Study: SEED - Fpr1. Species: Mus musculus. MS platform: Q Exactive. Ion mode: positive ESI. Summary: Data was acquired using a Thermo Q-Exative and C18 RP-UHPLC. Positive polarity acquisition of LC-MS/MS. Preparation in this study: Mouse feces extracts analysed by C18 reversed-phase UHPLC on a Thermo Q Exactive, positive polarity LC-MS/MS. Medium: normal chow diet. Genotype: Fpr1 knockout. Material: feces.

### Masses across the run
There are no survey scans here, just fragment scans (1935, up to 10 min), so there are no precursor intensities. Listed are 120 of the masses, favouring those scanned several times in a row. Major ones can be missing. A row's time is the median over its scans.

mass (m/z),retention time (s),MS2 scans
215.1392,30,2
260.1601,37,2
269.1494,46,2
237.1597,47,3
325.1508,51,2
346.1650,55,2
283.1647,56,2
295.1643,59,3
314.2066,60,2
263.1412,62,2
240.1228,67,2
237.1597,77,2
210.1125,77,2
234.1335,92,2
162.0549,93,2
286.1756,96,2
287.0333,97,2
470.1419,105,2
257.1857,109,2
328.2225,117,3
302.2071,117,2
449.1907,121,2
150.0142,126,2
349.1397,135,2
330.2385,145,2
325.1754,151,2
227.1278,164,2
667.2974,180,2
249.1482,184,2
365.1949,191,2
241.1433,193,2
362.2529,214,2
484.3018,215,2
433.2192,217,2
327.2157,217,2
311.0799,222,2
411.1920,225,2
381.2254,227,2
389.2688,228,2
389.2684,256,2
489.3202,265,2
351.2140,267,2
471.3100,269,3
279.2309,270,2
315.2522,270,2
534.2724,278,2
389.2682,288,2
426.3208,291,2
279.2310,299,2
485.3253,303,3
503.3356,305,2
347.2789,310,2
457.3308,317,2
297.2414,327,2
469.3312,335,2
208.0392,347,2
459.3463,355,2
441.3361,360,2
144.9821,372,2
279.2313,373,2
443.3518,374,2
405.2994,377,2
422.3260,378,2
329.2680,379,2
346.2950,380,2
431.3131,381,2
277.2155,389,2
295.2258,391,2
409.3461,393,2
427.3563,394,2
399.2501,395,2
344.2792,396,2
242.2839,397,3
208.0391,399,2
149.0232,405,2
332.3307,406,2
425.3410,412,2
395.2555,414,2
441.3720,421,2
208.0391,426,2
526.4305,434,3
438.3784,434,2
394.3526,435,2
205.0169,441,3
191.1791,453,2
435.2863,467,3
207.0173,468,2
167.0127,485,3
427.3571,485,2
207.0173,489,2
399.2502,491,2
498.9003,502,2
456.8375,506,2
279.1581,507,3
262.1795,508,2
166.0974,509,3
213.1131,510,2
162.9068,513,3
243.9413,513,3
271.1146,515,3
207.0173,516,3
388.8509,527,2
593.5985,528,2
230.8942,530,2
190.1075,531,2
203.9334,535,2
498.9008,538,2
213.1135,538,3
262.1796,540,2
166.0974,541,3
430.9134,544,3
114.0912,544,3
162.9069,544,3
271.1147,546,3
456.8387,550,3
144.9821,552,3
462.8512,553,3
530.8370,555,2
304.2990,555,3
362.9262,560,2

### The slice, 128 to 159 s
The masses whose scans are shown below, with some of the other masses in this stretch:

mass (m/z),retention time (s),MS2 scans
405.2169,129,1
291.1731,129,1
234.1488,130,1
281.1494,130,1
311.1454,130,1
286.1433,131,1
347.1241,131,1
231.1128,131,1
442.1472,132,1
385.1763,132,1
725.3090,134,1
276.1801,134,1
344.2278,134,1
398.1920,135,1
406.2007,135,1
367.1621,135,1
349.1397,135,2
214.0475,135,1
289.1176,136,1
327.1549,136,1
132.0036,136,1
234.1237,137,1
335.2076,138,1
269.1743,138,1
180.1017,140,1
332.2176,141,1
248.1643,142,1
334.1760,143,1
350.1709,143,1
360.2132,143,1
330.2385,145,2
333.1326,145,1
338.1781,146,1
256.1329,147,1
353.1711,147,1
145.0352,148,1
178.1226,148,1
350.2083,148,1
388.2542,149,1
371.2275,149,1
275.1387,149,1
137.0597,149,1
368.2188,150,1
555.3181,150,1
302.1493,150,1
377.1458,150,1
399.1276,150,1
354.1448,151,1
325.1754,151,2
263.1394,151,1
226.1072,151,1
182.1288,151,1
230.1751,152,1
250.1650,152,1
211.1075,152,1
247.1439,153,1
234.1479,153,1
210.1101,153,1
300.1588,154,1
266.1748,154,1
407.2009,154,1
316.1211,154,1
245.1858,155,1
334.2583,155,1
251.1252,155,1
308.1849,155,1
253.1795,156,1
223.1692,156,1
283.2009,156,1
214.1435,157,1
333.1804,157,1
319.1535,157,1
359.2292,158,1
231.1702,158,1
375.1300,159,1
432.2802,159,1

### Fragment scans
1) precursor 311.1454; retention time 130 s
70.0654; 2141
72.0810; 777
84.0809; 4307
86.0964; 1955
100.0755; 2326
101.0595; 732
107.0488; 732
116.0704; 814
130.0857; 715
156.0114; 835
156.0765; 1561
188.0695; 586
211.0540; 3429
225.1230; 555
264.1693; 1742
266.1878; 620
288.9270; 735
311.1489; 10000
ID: Low-mass fragments fit 156.0765 C6H10N3O2+, 116.0704 C5H10NO2+, 86.0964 C5H12N+, 84.0809 C5H10N+, 72.0810 C4H10N+, 70.0654 C4H8N+. Often a marker: 86.0964 (leucine or isoleucine immonium), 84.0809 (lysine or pipecolate immonium), 70.0654 (proline immonium); isomers are possible.

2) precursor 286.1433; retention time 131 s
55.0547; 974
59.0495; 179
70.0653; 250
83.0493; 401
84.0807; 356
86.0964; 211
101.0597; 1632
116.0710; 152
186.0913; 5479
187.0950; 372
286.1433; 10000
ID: The ion is C17H20NO3+. Confidence 1.00.
Annotated peaks: m/z 286.1433 C17H20NO3+ (precursor); m/z 186.0913 C12H12NO+; m/z 101.0597 C5H9O2+; m/z 84.0807 C5H10N+; m/z 83.0493 C5H7O+; m/z 70.0653 C4H8N+; m/z 55.0547 C4H7+

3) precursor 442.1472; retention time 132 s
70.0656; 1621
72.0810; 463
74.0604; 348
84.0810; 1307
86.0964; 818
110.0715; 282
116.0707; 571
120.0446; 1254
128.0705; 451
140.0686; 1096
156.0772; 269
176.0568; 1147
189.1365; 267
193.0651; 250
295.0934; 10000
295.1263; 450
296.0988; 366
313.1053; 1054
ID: Best structure, with high confidence: folic acid, Nc1nc(=O)c2nc(CNc3ccc(C(=O)NC(CCC(=O)O)C(=O)O)cc3)cnc2[nH]1 (C19H19N7O6, [M+H]+). Confidence 0.93. Class: Carboxylic acids and derivatives.
Candidates for C19H19N7O6 [M+H]+, with the chance of each: 0.93 folic acid, Nc1nc(=O)c2nc(CNc3ccc(C(=O)NC(CCC(=O)O)C(=O)O)cc3)cnc2[nH]1; 0.07 none of these
Annotated peaks: m/z 313.1053 C14H13N6O3+; m/z 176.0568 C7H6N5O+; m/z 128.0705 C6H10NO2+; m/z 120.0446 C7H6NO+; m/z 116.0707 C5H10NO2+; m/z 86.0964 C5H12N+; m/z 84.0810 C5H10N+; m/z 72.0810 C4H10N+; m/z 70.0656 C4H8N+

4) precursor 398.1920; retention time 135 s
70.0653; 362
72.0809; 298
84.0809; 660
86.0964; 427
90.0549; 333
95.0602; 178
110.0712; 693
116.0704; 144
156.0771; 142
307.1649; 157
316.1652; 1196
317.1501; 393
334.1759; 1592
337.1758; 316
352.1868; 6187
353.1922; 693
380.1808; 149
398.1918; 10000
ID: Best ion formula, uncertain: C18H28N3O7+. Confidence 0.64.
Annotated peaks: m/z 398.1918 C18H28N3O7+ (precursor); m/z 352.1868 C17H26N3O5+ (CH2O2 lost); m/z 337.1758 C17H25N2O5+ (CH3NO2 lost); m/z 334.1759 C17H24N3O4+ (CH2O2 + H2O lost); m/z 317.1501 C17H21N2O4+; m/z 316.1652 C17H22N3O3+; m/z 110.0712 C5H8N3+; m/z 90.0549 C3H8NO2+; m/z 86.0964 C5H12N+; m/z 84.0809 C5H10N+; m/z 72.0809 C4H10N+; m/z 70.0653 C4H8N+

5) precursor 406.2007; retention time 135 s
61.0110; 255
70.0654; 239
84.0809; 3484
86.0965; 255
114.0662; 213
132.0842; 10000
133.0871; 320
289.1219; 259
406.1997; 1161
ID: Best ion formula, uncertain: C17H32N3O6S+. Confidence 0.63.
Candidates for C17H31N3O6S [M+H]+, with the chance of each: 0.11 CSCCC(C(=O)NC(CCC(=O)O)C(=O)NC(C(=O)O)C(C)C)N(C)C (in silico); 0.89 none of these
Annotated peaks: m/z 406.1997 C17H32N3O6S+ (precursor); m/z 132.0842 C6H14NS+; m/z 84.0809 C5H10N+

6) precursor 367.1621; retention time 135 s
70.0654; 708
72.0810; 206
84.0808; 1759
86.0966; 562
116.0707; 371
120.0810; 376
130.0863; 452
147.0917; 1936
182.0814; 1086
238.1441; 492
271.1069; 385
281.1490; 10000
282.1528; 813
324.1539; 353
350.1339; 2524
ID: Low-mass fragments fit 147.0917 C9H11N2+, 86.0966 C5H12N+, 84.0808 C5H10N+, 70.0654 C4H8N+. Often a marker: 84.0808 (lysine or pipecolate immonium); isomers are possible. Formula candidates: C19H24N2NaO4+, score 0.49; C16H23N4O6+, score 0.24.

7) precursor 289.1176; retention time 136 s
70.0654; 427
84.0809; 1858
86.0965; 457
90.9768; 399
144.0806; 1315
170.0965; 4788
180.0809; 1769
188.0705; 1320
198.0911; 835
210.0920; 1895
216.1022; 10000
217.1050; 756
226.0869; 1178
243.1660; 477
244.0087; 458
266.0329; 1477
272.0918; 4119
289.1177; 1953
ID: The ion is C15H17N2O4+. Confidence 1.00. Class: Harmala alkaloids.
Annotated peaks: m/z 289.1177 C15H17N2O4+ (precursor); m/z 272.0918 C15H14NO4+ (NH3 lost); m/z 226.0869 C14H12NO2+ (CH5NO2 lost); m/z 216.1022 C13H14NO2+ (C2H3NO2 lost); m/z 210.0920 C14H12NO+ (CH5NO3 lost); m/z 198.0911 C13H12NO+ (C2H5NO3 lost); m/z 188.0705 C11H10NO2+; m/z 180.0809 C13H10N+; m/z 170.0965 C12H12N+; m/z 144.0806 C10H10N+; m/z 86.0965 C5H12N+; m/z 84.0809 C5H10N+; m/z 70.0654 C4H8N+

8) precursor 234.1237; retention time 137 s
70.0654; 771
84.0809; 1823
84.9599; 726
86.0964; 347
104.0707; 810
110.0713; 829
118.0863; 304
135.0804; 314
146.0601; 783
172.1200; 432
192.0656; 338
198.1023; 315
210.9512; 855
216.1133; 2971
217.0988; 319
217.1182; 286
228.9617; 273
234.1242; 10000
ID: The ion is C12H16N3O2+. Confidence 0.90.
Annotated peaks: m/z 234.1242 C12H16N3O2+ (precursor); m/z 216.1133 C12H14N3O+ (H2O lost); m/z 198.1023 C12H12N3+ (2 H2O lost); m/z 146.0601 C9H8NO+ (C3H8N2O lost); m/z 135.0804 C9H11O+ (C3H5N3O lost); m/z 118.0863 C5H12NO2+; m/z 110.0713 C5H8N3+; m/z 104.0707 C4H10NO2+; m/z 86.0964 C5H12N+; m/z 84.0809 C5H10N+; m/z 70.0654 C4H8N+

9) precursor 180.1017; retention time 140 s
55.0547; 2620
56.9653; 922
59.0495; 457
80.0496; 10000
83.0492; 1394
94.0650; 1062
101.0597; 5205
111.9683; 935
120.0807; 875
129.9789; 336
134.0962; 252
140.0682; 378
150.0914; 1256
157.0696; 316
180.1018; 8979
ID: The ion is C10H14NO2+. Confidence 1.00.
Candidates for C10H14NO2 [M]+, with the chance of each: 0.29 carboxybutylpyridinium, O=C(O)CCCC[n+]1ccccc1; 0.71 none of these
Annotated peaks: m/z 180.1018 C10H14NO2+ (precursor); m/z 150.0914 C9H12NO+ (CH2O lost); m/z 120.0807 C8H10N+ (C2H4O2 lost); m/z 101.0597 C5H9O2+ (C5H5N lost); m/z 94.0650 C6H8N+ (C4H6O2 lost); m/z 83.0492 C5H7O+ (C5H7NO lost); m/z 80.0496 C5H6N+; m/z 59.0495 C3H7O+; m/z 55.0547 C4H7+

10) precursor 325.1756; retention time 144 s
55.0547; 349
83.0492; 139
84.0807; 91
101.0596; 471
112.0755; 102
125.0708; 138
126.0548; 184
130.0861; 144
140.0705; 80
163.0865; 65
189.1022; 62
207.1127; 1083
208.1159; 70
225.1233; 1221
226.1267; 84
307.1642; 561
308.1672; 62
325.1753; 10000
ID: Best ion formula, uncertain: C16H25N2O5+. Confidence 0.80.
Annotated peaks: m/z 325.1753 C16H25N2O5+ (precursor); m/z 307.1642 C16H23N2O4+ (H2O lost); m/z 225.1233 C11H17N2O3+; m/z 207.1127 C11H15N2O2+; m/z 189.1022 C11H13N2O+; m/z 163.0865 C9H11N2O+; m/z 140.0705 C7H10NO2+; m/z 130.0861 C6H12NO2+; m/z 126.0548 C6H8NO2+; m/z 125.0708 C6H9N2O+; m/z 112.0755 C6H10NO+; m/z 101.0596 C5H9O2+; m/z 84.0807 C5H10N+; m/z 83.0492 C5H7O+; m/z 55.0547 C4H7+

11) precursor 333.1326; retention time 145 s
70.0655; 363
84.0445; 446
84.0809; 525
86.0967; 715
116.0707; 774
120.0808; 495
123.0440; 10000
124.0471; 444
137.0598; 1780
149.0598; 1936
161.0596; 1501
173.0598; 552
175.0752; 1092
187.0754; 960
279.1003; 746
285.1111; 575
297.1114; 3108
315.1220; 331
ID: Ion C18H21O6+, likely [M+H]+ of C18H20O6; structure open. Confidence 0.98.
Annotated peaks: m/z 297.1114 C18H17O4+ (2 H2O lost); m/z 285.1111 C17H17O4+ (CH4O2 lost); m/z 279.1003 C18H15O3+ (3 H2O lost); m/z 187.0754 C12H11O2+; m/z 175.0752 C11H11O2+; m/z 173.0598 C11H9O2+; m/z 161.0596 C10H9O2+; m/z 149.0598 C9H9O2+; m/z 137.0598 C8H9O2+; m/z 123.0440 C7H7O2+

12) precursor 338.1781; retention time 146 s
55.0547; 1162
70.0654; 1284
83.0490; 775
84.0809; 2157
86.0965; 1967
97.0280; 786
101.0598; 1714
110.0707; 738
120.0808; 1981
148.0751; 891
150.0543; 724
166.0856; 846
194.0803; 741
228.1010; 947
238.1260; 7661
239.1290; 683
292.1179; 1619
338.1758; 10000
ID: Formula candidates: C18H28NO3S+, score 0.82. The first would be C18H27NO3S as [M+H]+. If C18H28NO3S+: assigned ions: 238.1260 C13H20NOS+, 194.0803 C10H12NO3+, 166.0856 C9H12NO2+, 150.0543 C8H8NO2+, 148.0751 C9H10NO+, 120.0808 C8H10N+, 101.0598 C5H9O2+, 97.0280 C5H5O2+, 86.0965 C5H12N+, 84.0809 C5H10N+, 83.0490 C5H7O+, 70.0654 C4H8N+, 55.0547 C4H7+.

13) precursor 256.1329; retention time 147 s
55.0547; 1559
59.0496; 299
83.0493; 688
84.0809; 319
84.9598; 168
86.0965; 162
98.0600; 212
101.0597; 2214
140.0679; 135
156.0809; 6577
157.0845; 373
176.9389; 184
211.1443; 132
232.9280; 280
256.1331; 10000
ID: Ion C16H18NO2+, likely [M]+ of C16H18NO2; structure open. Confidence 0.94. Class: Pyridines and derivatives.
Candidates for C16H18NO2 [M]+, with the chance of each: 0.18 O=C(O)CCCC[n+]1ccc(-c2ccccc2)cc1 (in silico); 0.03 O=C(O)CCCC[n+]1cccc(-c2ccccc2)c1 (in silico); 0.79 none of these
Annotated peaks: m/z 256.1331 C16H18NO2+ (precursor); m/z 156.0809 C11H10N+; m/z 101.0597 C5H9O2+; m/z 84.0809 C5H10N+; m/z 83.0493 C5H7O+; m/z 59.0496 C3H7O+; m/z 55.0547 C4H7+

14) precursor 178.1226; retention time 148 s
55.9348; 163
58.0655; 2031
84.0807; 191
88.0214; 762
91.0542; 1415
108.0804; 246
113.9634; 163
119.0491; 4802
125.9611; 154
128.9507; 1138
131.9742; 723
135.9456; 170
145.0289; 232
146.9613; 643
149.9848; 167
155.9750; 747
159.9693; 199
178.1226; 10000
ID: The ion is C11H16NO+. Confidence 1.00.
Candidates for C11H16NO [M]+, with the chance of each: 0.28 (2-formylphenyl)methyl-trimethylazanium, C[N+](C)(C)Cc1ccccc1C=O; 0.17 trimethyl(phenacyl)azanium, C[N+](C)(C)CC(=O)c1ccccc1; 0.11 (3-formylphenyl)methyl-trimethylazanium, C[N+](C)(C)Cc1cccc(C=O)c1; 0.07 (4-formylphenyl)methyl-trimethylazanium, C[N+](C)(C)Cc1ccc(C=O)cc1; 0.37 none of these
Annotated peaks: m/z 178.1226 C11H16NO+ (precursor); m/z 119.0491 C8H7O+ (C3H9N lost); m/z 108.0804 C7H10N+ (C4H6O lost); m/z 91.0542 C7H7+ (C4H9NO lost); m/z 58.0655 C3H8N+

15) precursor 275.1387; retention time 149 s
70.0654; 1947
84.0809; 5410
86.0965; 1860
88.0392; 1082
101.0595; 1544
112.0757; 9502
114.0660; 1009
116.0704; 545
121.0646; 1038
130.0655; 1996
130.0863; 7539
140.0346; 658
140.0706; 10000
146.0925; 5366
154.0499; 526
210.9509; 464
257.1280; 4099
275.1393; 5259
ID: Ion C15H19N2O3+, likely [M+H]+ of C15H18N2O3; structure open. Confidence 0.93.
Candidates for C15H18N2O3 [M+H]+, with the chance of each: 0.10 O=C(O)CCCCNCC(=O)c1c[nH]c2ccccc12 (in silico); 0.90 none of these
Annotated peaks: m/z 275.1393 C15H19N2O3+ (precursor); m/z 257.1280 C15H17N2O2+ (H2O lost); m/z 154.0499 C7H8NO3+; m/z 140.0706 C7H10NO2+; m/z 140.0346 C6H6NO3+; m/z 130.0863 C6H12NO2+; m/z 130.0655 C9H8N+; m/z 121.0646 C8H9O+; m/z 116.0704 C5H10NO2+; m/z 112.0757 C6H10NO+; m/z 101.0595 C5H9O2+; m/z 88.0392 C3H6NO2+; m/z 86.0965 C5H12N+; m/z 84.0809 C5H10N+; m/z 70.0654 C4H8N+

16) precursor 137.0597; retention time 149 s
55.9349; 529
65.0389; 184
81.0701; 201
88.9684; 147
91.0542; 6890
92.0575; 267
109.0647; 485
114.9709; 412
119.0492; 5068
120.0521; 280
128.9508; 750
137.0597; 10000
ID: Putatively Phenylacetic acid (C8H8O2, [M+H]+): O=C(O)Cc1ccccc1.
Annotated peaks: m/z 137.0597 C8H9O2+ (precursor); m/z 119.0492 C8H7O+ (H2O lost); m/z 109.0647 C7H9O+ (CO lost); m/z 91.0542 C7H7+ benzyl/tropylium; m/z 81.0701 C6H9+ (C2O2 lost); m/z 65.0389 C5H5+ (C3H4O2 lost)

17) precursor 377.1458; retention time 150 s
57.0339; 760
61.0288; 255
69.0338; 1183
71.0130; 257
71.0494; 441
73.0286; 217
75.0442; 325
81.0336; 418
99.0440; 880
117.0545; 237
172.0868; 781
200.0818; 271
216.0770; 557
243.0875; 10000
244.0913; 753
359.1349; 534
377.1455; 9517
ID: [M+H]+ of Riboflavin (C17H20N4O6); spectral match. Cc1cc2nc3c(O)nc(=O)nc-3n(CC(O)C(O)C(O)CO)c2cc1C.
Annotated peaks: m/z 377.1455 C17H21N4O6+ (precursor); m/z 359.1349 C17H19N4O5+ (H2O lost); m/z 216.0770 C11H10N3O2+; m/z 200.0818 C11H10N3O+; m/z 172.0868 C10H10N3+; m/z 117.0545 C5H9O3+; m/z 99.0440 C5H7O2+; m/z 81.0336 C5H5O+; m/z 75.0442 C3H7O2+; m/z 73.0286 C3H5O2+; m/z 71.0494 C4H7O+; m/z 71.0130 C3H3O2+; m/z 69.0338 C4H5O+; m/z 61.0288 C2H5O2+; m/z 57.0339 C3H5O+

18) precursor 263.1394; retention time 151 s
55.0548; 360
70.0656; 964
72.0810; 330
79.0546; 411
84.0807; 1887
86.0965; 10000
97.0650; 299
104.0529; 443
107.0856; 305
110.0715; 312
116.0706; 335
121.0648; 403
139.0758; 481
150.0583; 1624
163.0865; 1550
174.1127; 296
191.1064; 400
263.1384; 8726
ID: Formula only (level 4): C14H18N2O3, [M+H]+.
Annotated peaks: m/z 263.1384 C14H19N2O3+ (precursor); m/z 163.0865 C9H11N2O+; m/z 139.0758 C8H11O2+; m/z 121.0648 C8H9O+; m/z 86.0965 C5H12N+; m/z 84.0807 C5H10N+; m/z 79.0546 C6H7+; m/z 70.0656 C4H8N+

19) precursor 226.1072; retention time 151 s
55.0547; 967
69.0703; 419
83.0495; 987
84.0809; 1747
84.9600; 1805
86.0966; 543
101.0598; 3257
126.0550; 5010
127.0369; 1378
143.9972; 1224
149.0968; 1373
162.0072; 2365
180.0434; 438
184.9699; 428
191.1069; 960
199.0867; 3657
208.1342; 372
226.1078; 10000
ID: Best ion formula, uncertain: C11H16NO4+. Confidence 0.79.
Annotated peaks: m/z 226.1078 C11H16NO4+ (precursor); m/z 149.0968 C10H13O+ (CH3NO3 lost); m/z 126.0550 C6H8NO2+; m/z 101.0598 C5H9O2+; m/z 86.0966 C5H12N+; m/z 84.0809 C5H10N+; m/z 83.0495 C5H7O+; m/z 69.0703 C5H9+; m/z 55.0547 C4H7+

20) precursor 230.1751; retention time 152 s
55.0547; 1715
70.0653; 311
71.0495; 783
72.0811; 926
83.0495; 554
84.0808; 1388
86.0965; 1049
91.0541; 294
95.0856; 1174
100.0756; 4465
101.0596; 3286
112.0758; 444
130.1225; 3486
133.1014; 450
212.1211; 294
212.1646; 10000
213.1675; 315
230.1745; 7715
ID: The ion is C12H24NO3+. Confidence 1.00.
Annotated peaks: m/z 230.1745 C12H24NO3+ (precursor); m/z 212.1646 C12H22NO2+ (H2O lost); m/z 133.1014 C10H13+; m/z 130.1225 C7H16NO+; m/z 112.0758 C6H10NO+; m/z 101.0596 C5H9O2+; m/z 100.0756 C5H10NO+; m/z 95.0856 C7H11+; m/z 86.0965 C5H12N+; m/z 84.0808 C5H10N+; m/z 83.0495 C5H7O+; m/z 72.0811 C4H10N+; m/z 71.0495 C4H7O+; m/z 55.0547 C4H7+

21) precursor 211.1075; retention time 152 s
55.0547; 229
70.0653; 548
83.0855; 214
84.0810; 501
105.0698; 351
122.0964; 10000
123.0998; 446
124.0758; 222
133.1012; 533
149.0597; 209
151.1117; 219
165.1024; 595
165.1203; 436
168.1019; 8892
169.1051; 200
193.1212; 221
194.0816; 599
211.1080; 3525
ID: The ion is C10H15N2O3+. Confidence 0.99.
Annotated peaks: m/z 211.1080 C10H15N2O3+ (precursor); m/z 194.0816 C10H12NO3+ (NH3 lost); m/z 168.1019 C9H14NO2+ (HNCO lost); m/z 165.1024 C9H13N2O+ (CH2O2 lost); m/z 122.0964 C8H12N+ (C2H3NO3 lost); m/z 84.0810 C5H10N+; m/z 70.0653 C4H8N+

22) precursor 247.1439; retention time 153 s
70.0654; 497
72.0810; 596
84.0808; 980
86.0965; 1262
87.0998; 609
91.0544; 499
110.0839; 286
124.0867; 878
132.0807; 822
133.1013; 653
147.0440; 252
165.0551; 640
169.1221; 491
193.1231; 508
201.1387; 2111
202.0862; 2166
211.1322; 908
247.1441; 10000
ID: The ion is C14H19N2O2+. Confidence 0.98.
Annotated peaks: m/z 247.1441 C14H19N2O2+ (precursor); m/z 202.0862 C12H12NO2+ (C2H7N lost); m/z 201.1387 C13H17N2+ (CH2O2 lost); m/z 193.1231 C12H17O2+ (C2H2N2 lost); m/z 169.1221 C10H17O2+ (C4H2N2 lost); m/z 147.0440 C9H7O2+; m/z 133.1013 C10H13+; m/z 132.0807 C9H10N+; m/z 91.0544 C7H7+; m/z 86.0965 C5H12N+; m/z 84.0808 C5H10N+; m/z 72.0810 C4H10N+; m/z 70.0654 C4H8N+

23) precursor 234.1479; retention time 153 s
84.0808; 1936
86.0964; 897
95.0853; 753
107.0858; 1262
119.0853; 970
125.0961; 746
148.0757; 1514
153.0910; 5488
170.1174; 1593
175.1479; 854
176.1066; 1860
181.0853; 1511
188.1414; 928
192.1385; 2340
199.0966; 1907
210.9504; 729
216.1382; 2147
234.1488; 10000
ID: Best ion formula, uncertain: C14H20NO2+. Confidence 0.68.
Annotated peaks: m/z 234.1488 C14H20NO2+ (precursor); m/z 216.1382 C14H18NO+ (H2O lost); m/z 192.1385 C12H18NO+ (C2H2O lost); m/z 176.1066 C11H14NO+ (C3H6O lost); m/z 175.1479 C13H19+ (CHNO2 lost); m/z 170.1174 C9H16NO2+ (C5H4 lost); m/z 153.0910 C9H13O2+ (C5H7N lost); m/z 148.0757 C9H10NO+ (C5H10O lost); m/z 125.0961 C8H13O+; m/z 119.0853 C9H11+; m/z 107.0858 C8H11+; m/z 95.0853 C7H11+; m/z 86.0964 C5H12N+; m/z 84.0808 C5H10N+

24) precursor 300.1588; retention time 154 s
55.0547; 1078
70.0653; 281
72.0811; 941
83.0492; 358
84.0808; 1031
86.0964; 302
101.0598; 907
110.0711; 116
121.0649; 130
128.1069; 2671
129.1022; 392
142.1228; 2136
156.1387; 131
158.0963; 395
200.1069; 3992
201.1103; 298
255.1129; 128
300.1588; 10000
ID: The ion is C18H22NO3+. Confidence 0.98.
Annotated peaks: m/z 300.1588 C18H22NO3+ (precursor); m/z 200.1069 C13H14NO+; m/z 158.0963 C11H12N+; m/z 142.1228 C8H16NO+; m/z 128.1069 C7H14NO+; m/z 101.0598 C5H9O2+; m/z 86.0964 C5H12N+; m/z 84.0808 C5H10N+; m/z 83.0492 C5H7O+; m/z 72.0811 C4H10N+; m/z 70.0653 C4H8N+; m/z 55.0547 C4H7+

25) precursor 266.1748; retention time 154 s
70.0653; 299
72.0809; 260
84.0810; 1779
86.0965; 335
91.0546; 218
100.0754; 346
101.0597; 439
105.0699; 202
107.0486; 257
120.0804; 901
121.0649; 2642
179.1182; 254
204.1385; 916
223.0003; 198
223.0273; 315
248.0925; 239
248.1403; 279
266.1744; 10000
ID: The ion is C15H24NO3+. Confidence 0.98.
Annotated peaks: m/z 266.1744 C15H24NO3+ (precursor); m/z 248.1403 C15H20O3+•; m/z 204.1385 C13H18NO+ (C2H6O2 lost); m/z 121.0649 C8H9O+; m/z 120.0804 C8H10N+; m/z 107.0486 C7H7O+; m/z 105.0699 C8H9+; m/z 101.0597 C5H9O2+; m/z 100.0754 C5H10NO+; m/z 91.0546 C7H7+; m/z 86.0965 C5H12N+; m/z 84.0810 C5H10N+; m/z 72.0809 C4H10N+; m/z 70.0653 C4H8N+

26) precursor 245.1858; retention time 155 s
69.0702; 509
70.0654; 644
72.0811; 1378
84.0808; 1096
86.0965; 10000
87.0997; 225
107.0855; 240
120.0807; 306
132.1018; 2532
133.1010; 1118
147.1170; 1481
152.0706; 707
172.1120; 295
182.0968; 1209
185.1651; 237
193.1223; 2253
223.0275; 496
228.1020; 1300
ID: Tentative: H-Leu-Ile-OH (C12H24N2O3, [M+H]+), CCC(C)C(NC(=O)C(N)CC(C)C)C(=O)O, or a close isomer.
Annotated peaks: m/z 185.1651 C10H21N2O+ (C2H4O2 lost); m/z 133.1010 C10H13+; m/z 132.1018 C6H14NO2+; m/z 120.0807 C8H10N+; m/z 86.0965 C5H12N+; m/z 84.0808 C5H10N+; m/z 72.0811 C4H10N+; m/z 70.0654 C4H8N+; m/z 69.0702 C5H9+

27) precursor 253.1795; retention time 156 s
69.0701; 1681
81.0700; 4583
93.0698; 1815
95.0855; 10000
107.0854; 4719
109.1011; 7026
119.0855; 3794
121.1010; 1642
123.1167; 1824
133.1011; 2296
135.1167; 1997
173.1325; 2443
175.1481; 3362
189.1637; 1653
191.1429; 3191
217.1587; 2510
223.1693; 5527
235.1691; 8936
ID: The ion is C15H25O3+. Confidence 1.00.
Annotated peaks: m/z 235.1691 C15H23O2+ (H2O lost); m/z 223.1693 C14H23O2+ (CH2O lost); m/z 217.1587 C15H21O+ (2 H2O lost); m/z 191.1429 C13H19O+ (C2H6O2 lost); m/z 189.1637 C14H21+ (CH2O2 + H2O lost); m/z 175.1481 C13H19+ (C2H6O3 lost); m/z 173.1325 C13H17+; m/z 135.1167 C10H15+; m/z 133.1011 C10H13+; m/z 123.1167 C9H15+; m/z 121.1010 C9H13+; m/z 119.0855 C9H11+; m/z 109.1011 C8H13+; m/z 107.0854 C8H11+; m/z 95.0855 C7H11+; m/z 93.0698 C7H9+; m/z 81.0700 C6H9+; m/z 69.0701 C5H9+

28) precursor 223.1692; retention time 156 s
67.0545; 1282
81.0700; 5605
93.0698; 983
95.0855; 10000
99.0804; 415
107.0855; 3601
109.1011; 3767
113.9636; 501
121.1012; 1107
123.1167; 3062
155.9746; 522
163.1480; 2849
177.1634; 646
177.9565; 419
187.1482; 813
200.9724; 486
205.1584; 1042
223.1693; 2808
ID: The ion is C14H23O2+. Confidence 1.00.
Annotated peaks: m/z 223.1693 C14H23O2+ (precursor); m/z 205.1584 C14H21O+ (H2O lost); m/z 187.1482 C14H19+ (2 H2O lost); m/z 177.1634 C13H21+ (CH2O2 lost); m/z 163.1480 C12H19+ (C2H4O2 lost); m/z 123.1167 C9H15+; m/z 121.1012 C9H13+; m/z 109.1011 C8H13+; m/z 107.0855 C8H11+; m/z 99.0804 C6H11O+; m/z 95.0855 C7H11+; m/z 93.0698 C7H9+; m/z 81.0700 C6H9+; m/z 67.0545 C5H7+

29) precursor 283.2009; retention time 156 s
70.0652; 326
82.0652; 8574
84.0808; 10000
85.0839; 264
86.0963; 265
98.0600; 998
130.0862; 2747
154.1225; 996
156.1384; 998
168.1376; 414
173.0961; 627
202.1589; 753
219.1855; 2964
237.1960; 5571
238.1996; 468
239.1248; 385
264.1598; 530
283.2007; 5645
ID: The ion is C15H27N2O3+. Confidence 0.96. Class: Carboxylic acids and derivatives.
Annotated peaks: m/z 283.2007 C15H27N2O3+ (precursor); m/z 237.1960 C14H25N2O+ (CH2O2 lost); m/z 219.1855 C14H23N2+ (CH2O2 + H2O lost); m/z 202.1589 C14H20N+; m/z 173.0961 C12H13O+; m/z 168.1376 C10H18NO+; m/z 156.1384 C9H18NO+; m/z 154.1225 C9H16NO+; m/z 130.0862 C6H12NO2+; m/z 98.0600 C5H8NO+; m/z 84.0808 C5H10N+; m/z 82.0652 C5H8N+

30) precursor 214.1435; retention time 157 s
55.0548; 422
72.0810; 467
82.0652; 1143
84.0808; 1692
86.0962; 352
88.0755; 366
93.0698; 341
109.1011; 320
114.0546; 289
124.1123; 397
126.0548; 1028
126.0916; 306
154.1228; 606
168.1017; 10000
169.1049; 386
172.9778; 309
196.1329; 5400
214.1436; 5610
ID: The ion is C11H20NO3+. Confidence 1.00.
Candidates for C11H19NO3 [M+H]+, with the chance of each: 0.24 Ecgonine ethyl ester, CCOC(=O)C1C(O)CC2CCC1N2C; 0.76 none of these
Annotated peaks: m/z 214.1436 C11H20NO3+ (precursor); m/z 196.1329 C11H18NO2+ (H2O lost); m/z 168.1017 C9H14NO2+ (C2H6O lost); m/z 154.1228 C9H16NO+ (C2H4O2 lost); m/z 126.0548 C6H8NO2+ (C5H12O lost); m/z 84.0808 C5H10N+; m/z 82.0652 C5H8N+; m/z 72.0810 C4H10N+; m/z 55.0548 C4H7+

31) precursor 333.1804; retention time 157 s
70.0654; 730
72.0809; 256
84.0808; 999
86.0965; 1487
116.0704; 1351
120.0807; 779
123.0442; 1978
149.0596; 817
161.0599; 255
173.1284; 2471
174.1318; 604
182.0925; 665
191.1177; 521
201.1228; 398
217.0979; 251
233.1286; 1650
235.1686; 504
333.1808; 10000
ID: Best ion formula, uncertain: C18H25N2O4+. Confidence 0.54.
Annotated peaks: m/z 333.1808 C18H25N2O4+ (precursor); m/z 235.1686 C15H23O2+ (C3H2N2O2 lost); m/z 233.1286 C13H17N2O2+; m/z 217.0979 C12H13N2O2+; m/z 201.1228 C9H17N2O3+; m/z 191.1177 C11H15N2O+; m/z 173.1284 C8H17N2O2+; m/z 161.0599 C10H9O2+; m/z 149.0596 C9H9O2+; m/z 123.0442 C7H7O2+; m/z 120.0807 C8H10N+; m/z 116.0704 C5H10NO2+; m/z 86.0965 C5H12N+; m/z 84.0808 C5H10N+; m/z 72.0809 C4H10N+; m/z 70.0654 C4H8N+

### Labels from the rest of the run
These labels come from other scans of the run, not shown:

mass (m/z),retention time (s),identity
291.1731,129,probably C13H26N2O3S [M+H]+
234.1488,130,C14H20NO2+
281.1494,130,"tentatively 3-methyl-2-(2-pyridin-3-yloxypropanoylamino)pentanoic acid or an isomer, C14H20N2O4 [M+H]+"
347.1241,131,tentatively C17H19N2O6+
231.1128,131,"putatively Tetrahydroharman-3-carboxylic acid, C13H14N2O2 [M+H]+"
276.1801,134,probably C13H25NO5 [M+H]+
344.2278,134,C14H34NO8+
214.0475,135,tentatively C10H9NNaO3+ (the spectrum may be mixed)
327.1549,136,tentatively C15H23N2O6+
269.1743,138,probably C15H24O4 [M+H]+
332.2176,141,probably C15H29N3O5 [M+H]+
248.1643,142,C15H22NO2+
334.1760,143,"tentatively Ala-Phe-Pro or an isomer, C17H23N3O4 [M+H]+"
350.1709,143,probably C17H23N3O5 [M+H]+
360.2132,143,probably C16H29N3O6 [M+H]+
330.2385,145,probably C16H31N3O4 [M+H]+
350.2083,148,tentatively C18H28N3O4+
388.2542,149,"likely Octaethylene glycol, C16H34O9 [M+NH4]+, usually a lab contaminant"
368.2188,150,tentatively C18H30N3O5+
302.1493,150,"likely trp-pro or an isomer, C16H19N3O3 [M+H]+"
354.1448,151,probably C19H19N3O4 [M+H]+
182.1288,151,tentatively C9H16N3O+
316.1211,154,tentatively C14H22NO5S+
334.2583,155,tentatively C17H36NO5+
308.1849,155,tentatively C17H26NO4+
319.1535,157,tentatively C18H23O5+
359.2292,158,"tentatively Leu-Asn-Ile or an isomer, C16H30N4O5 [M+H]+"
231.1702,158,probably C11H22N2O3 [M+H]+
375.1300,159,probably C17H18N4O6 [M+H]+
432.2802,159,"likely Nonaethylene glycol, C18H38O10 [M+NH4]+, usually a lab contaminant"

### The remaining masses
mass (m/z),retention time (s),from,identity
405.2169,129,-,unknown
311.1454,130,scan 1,unknown
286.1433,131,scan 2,C17H20NO3+
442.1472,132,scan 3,"folic acid, C19H19N7O6 [M+H]+"
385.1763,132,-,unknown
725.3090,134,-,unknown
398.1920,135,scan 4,tentatively C18H28N3O7+
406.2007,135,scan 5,tentatively C17H32N3O6S+
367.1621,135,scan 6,unknown
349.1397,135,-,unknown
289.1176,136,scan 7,C15H17N2O4+
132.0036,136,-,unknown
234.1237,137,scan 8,C12H16N3O2+
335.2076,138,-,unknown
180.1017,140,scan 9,C10H14NO2+
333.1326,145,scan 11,probably C18H20O6 [M+H]+
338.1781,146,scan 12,unknown
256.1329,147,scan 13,probably C16H18NO2 [M]+
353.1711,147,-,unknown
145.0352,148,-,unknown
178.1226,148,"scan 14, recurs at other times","C11H16NO+ (perhaps background, or a peak's tail)"
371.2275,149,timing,"probably [M+H]+ of the molecule that gives 388.2542 (likely Octaethylene glycol), usually a lab contaminant"
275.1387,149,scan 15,probably C15H18N2O3 [M+H]+
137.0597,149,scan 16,"putatively Phenylacetic acid, C8H8O2 [M+H]+"
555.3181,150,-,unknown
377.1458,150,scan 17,"putatively Riboflavin, C17H20N4O6 [M+H]+"
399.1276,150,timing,probably [M+Na]+ of the molecule that gives 377.1458 (putatively Riboflavin)
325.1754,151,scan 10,tentatively C16H25N2O5+
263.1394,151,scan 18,probably C14H18N2O3 [M+H]+
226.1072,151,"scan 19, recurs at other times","tentatively C11H16NO4+ (perhaps background, or a peak's tail)"
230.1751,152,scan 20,C12H24NO3+
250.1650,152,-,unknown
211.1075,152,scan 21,C10H15N2O3+
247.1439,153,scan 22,C14H19N2O2+
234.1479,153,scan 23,tentatively C14H20NO2+
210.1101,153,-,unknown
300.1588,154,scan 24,C18H22NO3+
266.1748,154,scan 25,C15H24NO3+
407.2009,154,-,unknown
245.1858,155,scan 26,"tentatively H-Leu-Ile-OH or an isomer, C12H24N2O3 [M+H]+"
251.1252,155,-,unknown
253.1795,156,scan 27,C15H25O3+
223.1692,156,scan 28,C14H23O2+
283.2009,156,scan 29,C15H27N2O3+
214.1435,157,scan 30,C11H20NO3+
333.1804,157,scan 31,tentatively C18H25N2O4+

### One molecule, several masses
- At 149 s, 2 masses probably come from one molecule, likely Octaethylene glycol (C16H34O9), usually a lab contaminant: 388.2542 [M+NH4]+ and 371.2275 [M+H]+.
- At 150 s, 2 masses probably come from one molecule, putatively Riboflavin (C17H20N4O6): 377.1458 [M+H]+ and 399.1276 [M+Na]+.